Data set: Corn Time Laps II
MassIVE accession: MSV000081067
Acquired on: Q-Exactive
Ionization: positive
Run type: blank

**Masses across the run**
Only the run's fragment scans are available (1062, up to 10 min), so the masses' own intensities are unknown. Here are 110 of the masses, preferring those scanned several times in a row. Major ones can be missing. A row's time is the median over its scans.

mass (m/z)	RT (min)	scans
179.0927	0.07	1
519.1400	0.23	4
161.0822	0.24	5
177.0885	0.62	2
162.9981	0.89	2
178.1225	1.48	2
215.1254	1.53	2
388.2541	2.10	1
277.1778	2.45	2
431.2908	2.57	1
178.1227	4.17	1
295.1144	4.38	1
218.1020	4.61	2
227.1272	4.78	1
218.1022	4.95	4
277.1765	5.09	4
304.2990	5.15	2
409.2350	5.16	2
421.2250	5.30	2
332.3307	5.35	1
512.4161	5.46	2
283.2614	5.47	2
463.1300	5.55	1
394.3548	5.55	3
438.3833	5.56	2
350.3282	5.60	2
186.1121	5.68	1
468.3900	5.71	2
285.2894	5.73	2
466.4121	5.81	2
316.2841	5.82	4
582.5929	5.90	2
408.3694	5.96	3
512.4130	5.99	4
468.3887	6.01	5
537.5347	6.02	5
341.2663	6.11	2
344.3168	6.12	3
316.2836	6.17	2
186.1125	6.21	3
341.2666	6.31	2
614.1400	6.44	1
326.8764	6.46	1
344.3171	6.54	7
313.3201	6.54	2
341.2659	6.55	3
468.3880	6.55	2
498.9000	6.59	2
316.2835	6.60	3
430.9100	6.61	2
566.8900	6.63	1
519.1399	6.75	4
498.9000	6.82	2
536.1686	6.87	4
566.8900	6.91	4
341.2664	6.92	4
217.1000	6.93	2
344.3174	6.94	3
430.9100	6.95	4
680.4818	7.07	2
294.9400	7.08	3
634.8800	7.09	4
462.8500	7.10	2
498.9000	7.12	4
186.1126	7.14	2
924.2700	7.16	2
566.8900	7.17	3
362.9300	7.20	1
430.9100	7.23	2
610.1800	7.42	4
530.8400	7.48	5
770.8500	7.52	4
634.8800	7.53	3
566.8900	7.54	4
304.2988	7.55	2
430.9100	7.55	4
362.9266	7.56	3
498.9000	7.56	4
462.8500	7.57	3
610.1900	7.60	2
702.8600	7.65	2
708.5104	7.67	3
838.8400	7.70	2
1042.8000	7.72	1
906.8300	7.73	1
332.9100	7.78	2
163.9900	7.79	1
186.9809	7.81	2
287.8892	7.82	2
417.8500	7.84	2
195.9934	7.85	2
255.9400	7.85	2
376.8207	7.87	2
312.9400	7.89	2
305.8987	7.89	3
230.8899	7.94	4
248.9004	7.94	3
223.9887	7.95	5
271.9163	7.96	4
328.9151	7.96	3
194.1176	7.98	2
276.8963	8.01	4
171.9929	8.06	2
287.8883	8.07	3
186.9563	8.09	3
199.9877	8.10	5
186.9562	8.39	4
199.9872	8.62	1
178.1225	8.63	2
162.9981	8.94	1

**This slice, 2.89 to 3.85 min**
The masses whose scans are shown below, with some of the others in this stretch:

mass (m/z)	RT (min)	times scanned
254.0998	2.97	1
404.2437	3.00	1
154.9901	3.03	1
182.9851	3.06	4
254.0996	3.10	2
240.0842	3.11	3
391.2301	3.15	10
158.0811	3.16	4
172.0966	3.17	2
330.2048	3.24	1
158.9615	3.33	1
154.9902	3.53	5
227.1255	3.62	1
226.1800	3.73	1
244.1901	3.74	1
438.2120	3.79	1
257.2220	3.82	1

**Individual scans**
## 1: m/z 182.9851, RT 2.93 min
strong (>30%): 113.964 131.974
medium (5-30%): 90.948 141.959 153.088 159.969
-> Likely inorganic or metal-containing ion. Confidence 0.80.

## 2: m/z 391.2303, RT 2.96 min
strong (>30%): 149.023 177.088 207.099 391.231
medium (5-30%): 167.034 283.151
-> Likely Hexa(methoxymethyl)melamine, COCN(COC)c1nc(N(COC)COC)nc(N(COC)COC)n1 (C15H30N6O6, [M+H]+). Confidence 0.79.
Peak formulas, by exact mass:
  149.023: C8H5O3+
  167.034: C8H7O4+
  283.151: C13H21N3O4+•
  391.231: C15H31N6O6+ precursor
Possible structures for C15H30N6O6 [M+H]+ (probability):
  79% Hexa(methoxymethyl)melamine, COCN(COC)c1nc(N(COC)COC)nc(N(COC)COC)n1
  21% not listed

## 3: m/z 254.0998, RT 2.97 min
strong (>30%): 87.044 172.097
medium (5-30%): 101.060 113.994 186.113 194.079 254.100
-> Tentatively 2-[acetyl(2-acetyloxyethyl)amino]ethyl acetate, CC(=O)OCCN(CCOC(C)=O)C(C)=O (C10H17NO5, [M+Na]+). Confidence 0.65.
Peak formulas, by exact mass:
  87.044: C4H7O2+
  101.060: C5H9O2+
  172.097: C8H14NO3+ (C2H3NaO2 lost)
  186.113: C9H16NO3+ (CHNaO2 lost)
  194.079: C8H13NNaO3+ (C2H4O2 lost)
  254.100: C10H17NNaO5+ precursor
Possible structures for C10H17NO5 [M+Na]+ (probability):
  65% 2-[acetyl(2-acetyloxyethyl)amino]ethyl acetate, CC(=O)OCCN(CCOC(C)=O)C(C)=O
  35% not listed

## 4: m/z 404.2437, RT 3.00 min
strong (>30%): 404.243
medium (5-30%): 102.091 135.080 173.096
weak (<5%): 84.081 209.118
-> Likely formula C23H33NO5 ([M+H]+, ion C23H34NO5+). Confidence 0.98.
Peak formulas, by exact mass:
  84.081: C5H10N+
  102.091: C5H12NO+
  135.080: C9H11O+
  173.096: C12H13O+
  209.118: C12H17O3+
  404.243: C23H34NO5+ precursor
Possible structures for C23H33NO5 [M+H]+ (probability):
  10% CN(C)CC(O)COc1ccc(C(C)(C)c2ccc(OCC(O)CO)cc2)cc1 (in silico)
  9% CCNCC(O)COc1ccc(C(C)(C)c2ccc(OCC(O)CO)cc2)cc1 (in silico)
  81% not listed

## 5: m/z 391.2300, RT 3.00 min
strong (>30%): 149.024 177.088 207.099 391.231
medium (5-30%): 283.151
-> Likely Hexa(methoxymethyl)melamine, COCN(COC)c1nc(N(COC)COC)nc(N(COC)COC)n1 (C15H30N6O6, [M+H]+). Confidence 0.79.
Peak formulas, by exact mass:
  149.024: C8H5O3+
  283.151: C13H21N3O4+•
  391.231: C15H31N6O6+ precursor
Possible structures for C15H30N6O6 [M+H]+ (probability):
  79% Hexa(methoxymethyl)melamine, COCN(COC)c1nc(N(COC)COC)nc(N(COC)COC)n1
  21% not listed

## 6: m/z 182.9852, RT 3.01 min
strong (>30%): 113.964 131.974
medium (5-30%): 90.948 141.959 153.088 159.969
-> Likely inorganic or metal-containing ion. Confidence 0.80.

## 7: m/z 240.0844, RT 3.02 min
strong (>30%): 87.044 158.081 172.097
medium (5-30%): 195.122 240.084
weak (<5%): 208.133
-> Best ion formula, uncertain: C9H15NNaO5+. This ion alone may not settle the call. Confidence 0.59.
Peak formulas, by exact mass:
  87.044: C4H7O2+
  158.081: C7H12NO3+ (C2H3NaO2 lost)
  172.097: C8H14NO3+ (CHNaO2 lost)
  240.084: C9H15NNaO5+ precursor

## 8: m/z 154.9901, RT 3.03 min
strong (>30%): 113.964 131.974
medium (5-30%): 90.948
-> Likely inorganic or metal-containing ion. Confidence 0.80.

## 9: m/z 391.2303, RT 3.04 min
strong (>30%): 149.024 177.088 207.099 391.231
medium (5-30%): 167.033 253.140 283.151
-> Likely Hexa(methoxymethyl)melamine, COCN(COC)c1nc(N(COC)COC)nc(N(COC)COC)n1 (C15H30N6O6, [M+H]+). Confidence 0.79.
Peak formulas, by exact mass:
  149.024: C8H5O3+
  167.033: C8H7O4+
  253.140: C9H21N2O6+
  283.151: C13H21N3O4+•
  391.231: C15H31N6O6+ precursor
Possible structures for C15H30N6O6 [M+H]+ (probability):
  79% Hexa(methoxymethyl)melamine, COCN(COC)c1nc(N(COC)COC)nc(N(COC)COC)n1
  21% not listed

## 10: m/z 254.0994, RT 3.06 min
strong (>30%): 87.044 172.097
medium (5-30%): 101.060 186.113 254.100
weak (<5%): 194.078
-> Tentatively 2-[acetyl(2-acetyloxyethyl)amino]ethyl acetate, CC(=O)OCCN(CCOC(C)=O)C(C)=O (C10H17NO5, [M+Na]+). Confidence 0.65. Class: Carboxylic acids and derivatives.
Peak formulas, by exact mass:
  87.044: C4H7O2+
  101.060: C5H9O2+
  172.097: C8H14NO3+ (C2H3NaO2 lost)
  186.113: C9H16NO3+ (CHNaO2 lost)
  194.078: C8H13NNaO3+ (C2H4O2 lost)
  254.100: C10H17NNaO5+ precursor
Possible structures for C10H17NO5 [M+Na]+ (probability):
  65% 2-[acetyl(2-acetyloxyethyl)amino]ethyl acetate, CC(=O)OCCN(CCOC(C)=O)C(C)=O
  35% not listed

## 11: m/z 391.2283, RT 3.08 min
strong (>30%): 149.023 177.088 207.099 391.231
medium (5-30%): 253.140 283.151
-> Likely Hexa(methoxymethyl)melamine, COCN(COC)c1nc(N(COC)COC)nc(N(COC)COC)n1 (C15H30N6O6, [M+H]+). Confidence 0.79. Class: Organonitrogen compounds.
Peak formulas, by exact mass:
  149.023: C8H5O3+
  253.140: C9H21N2O6+
  283.151: C13H21N3O4+•
  391.231: C15H31N6O6+ precursor
Possible structures for C15H30N6O6 [M+H]+ (probability):
  79% Hexa(methoxymethyl)melamine, COCN(COC)c1nc(N(COC)COC)nc(N(COC)COC)n1
  21% not listed

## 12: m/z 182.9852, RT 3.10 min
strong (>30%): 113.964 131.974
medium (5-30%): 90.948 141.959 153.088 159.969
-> Likely inorganic or metal-containing ion. Confidence 0.80.

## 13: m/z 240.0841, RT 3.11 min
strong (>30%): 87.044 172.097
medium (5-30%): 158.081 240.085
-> Best ion formula, uncertain: C9H15NNaO5+. This ion alone may not settle the call. Confidence 0.68.
Peak formulas, by exact mass:
  87.044: C4H7O2+
  158.081: C7H12NO3+ (C2H3NaO2 lost)
  172.097: C8H14NO3+ (CHNaO2 lost)
  240.085: C9H15NNaO5+ precursor

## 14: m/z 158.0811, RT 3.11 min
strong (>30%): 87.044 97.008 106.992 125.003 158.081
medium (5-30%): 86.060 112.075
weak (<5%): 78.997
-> Best ion formula, uncertain: C7H12NO3+.

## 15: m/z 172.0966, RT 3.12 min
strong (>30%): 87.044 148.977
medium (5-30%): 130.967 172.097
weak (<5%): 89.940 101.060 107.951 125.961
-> Best ion formula, uncertain: C8H14NO3+. This scan alone may not settle the call. Confidence 0.80.
Peak formulas, by exact mass:
  87.044: C4H7O2+ (C4H7NO lost)
  101.060: C5H9O2+ (C3H5NO lost)
  172.097: C8H14NO3+ precursor

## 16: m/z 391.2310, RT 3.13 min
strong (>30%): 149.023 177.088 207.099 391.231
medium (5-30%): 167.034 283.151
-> Likely Hexa(methoxymethyl)melamine, COCN(COC)c1nc(N(COC)COC)nc(N(COC)COC)n1 (C15H30N6O6, [M+H]+). Confidence 0.79.
Peak formulas, by exact mass:
  149.023: C8H5O3+
  391.231: C15H31N6O6+ precursor
Possible structures for C15H30N6O6 [M+H]+ (probability):
  79% Hexa(methoxymethyl)melamine, COCN(COC)c1nc(N(COC)COC)nc(N(COC)COC)n1
  21% not listed

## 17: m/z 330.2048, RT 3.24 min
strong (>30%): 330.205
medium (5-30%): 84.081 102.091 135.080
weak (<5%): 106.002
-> [M+H]+ of C20H27NO3; a weak lead is CN(C)CC(O)COc1ccc(C(C)(C)c2ccc(O)cc2)cc1 or something close to it. Confidence 0.51.
Peak formulas, by exact mass:
  84.081: C5H10N+
  102.091: C5H12NO+
  135.080: C9H11O+
  330.205: C20H28NO3+ precursor
Possible structures for C20H27NO3 [M+H]+ (probability):
  19% CN(C)CC(O)COc1ccc(C(C)(C)c2ccc(O)cc2)cc1
  7% CCNCC(O)COc1ccc(C(C)(C)c2ccc(O)cc2)cc1 (in silico)
  74% not listed

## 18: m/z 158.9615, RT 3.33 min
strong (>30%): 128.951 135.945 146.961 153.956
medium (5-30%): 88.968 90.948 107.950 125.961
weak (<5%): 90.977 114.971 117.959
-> Likely salt cluster ion. Confidence 0.80.

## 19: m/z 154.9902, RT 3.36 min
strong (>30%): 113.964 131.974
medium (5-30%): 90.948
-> Likely inorganic or metal-containing ion. Confidence 0.80.

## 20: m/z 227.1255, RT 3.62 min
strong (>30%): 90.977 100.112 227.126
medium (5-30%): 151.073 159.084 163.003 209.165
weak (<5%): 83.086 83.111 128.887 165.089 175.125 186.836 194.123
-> Low-mass fragments fit 83.086 C6H11+. No formula scored well. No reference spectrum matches.

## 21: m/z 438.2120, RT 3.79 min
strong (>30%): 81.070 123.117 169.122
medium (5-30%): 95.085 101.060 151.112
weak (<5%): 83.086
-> Likely formula C22H28O8 ([M+NH4]+, ion C22H32NO8+). Confidence 0.88.
Peak formulas, by exact mass:
  81.070: C6H9+
  83.086: C6H11+
  95.085: C7H11+
  101.060: C5H9O2+
  123.117: C9H15+
  151.112: C10H15O+
  169.122: C10H17O2+

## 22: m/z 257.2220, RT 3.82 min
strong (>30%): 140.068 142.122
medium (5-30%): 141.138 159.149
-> Likely formula C14H28N2O2 ([M+H]+, ion C14H29N2O2+). Confidence 0.98.
Peak formulas, by exact mass:
  141.138: C8H17N2+
  142.122: C8H16NO+
  159.149: C8H19N2O+ (C6H10O lost)
Possible structures for C14H28N2O2 [M+H]+ (probability):
  48% N-[2-(hexanoylamino)ethyl]hexanamide, CCCCCC(=O)NCCNC(=O)CCCCC
  52% not listed

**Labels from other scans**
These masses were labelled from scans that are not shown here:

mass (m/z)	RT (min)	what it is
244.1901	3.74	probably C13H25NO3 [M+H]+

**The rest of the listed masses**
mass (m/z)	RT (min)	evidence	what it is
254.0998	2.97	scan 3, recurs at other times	tentatively 2-[acetyl(2-acetyloxyethyl)amino]ethyl acetate, C10H17NO5 [M+Na]+, usually a lab contaminant (perhaps background, or a peak's tail)
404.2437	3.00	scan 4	probably C23H33NO5 [M+H]+
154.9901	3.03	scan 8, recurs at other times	probably an inorganic or metal-containing ion (perhaps background, or a peak's tail)
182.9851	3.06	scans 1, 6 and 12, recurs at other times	probably an inorganic or metal-containing ion (perhaps background, or a peak's tail)
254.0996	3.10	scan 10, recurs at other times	tentatively 2-[acetyl(2-acetyloxyethyl)amino]ethyl acetate, C10H17NO5 [M+Na]+, usually a lab contaminant (perhaps background, or a peak's tail)
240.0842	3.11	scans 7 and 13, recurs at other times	tentatively C9H15NNaO5+ (perhaps background, or a peak's tail)
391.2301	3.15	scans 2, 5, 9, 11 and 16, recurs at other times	likely Hexa(methoxymethyl)melamine, C15H30N6O6 [M+H]+, usually a lab contaminant (perhaps background, or a peak's tail)
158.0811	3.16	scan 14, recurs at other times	tentatively C7H12NO3+ (perhaps background, or a peak's tail)
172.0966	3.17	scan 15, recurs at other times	tentatively C8H14NO3+ (perhaps background, or a peak's tail)
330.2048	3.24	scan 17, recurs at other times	tentatively CN(C)CC(O)COc1ccc(C(C)(C)c2ccc(O)cc2)cc1 or an isomer, C20H27NO3 [M+H]+, usually a lab contaminant (perhaps background, or a peak's tail)
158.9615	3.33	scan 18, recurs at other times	probably a salt cluster ion (perhaps background, or a peak's tail)
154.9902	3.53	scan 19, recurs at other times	probably an inorganic or metal-containing ion (perhaps background, or a peak's tail)
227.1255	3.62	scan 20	unknown
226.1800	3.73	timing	probably [M+H-H2O]+ of the molecule that gives 244.1901 (C13H25NO3)
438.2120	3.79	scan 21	probably C22H28O8 [M+NH4]+
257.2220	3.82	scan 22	probably C14H28N2O2 [M+H]+

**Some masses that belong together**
- At 3.74 min, 2 masses probably come from one molecule, C13H25NO3: 244.1901 [M+H]+ and 226.1800 [M+H-H2O]+.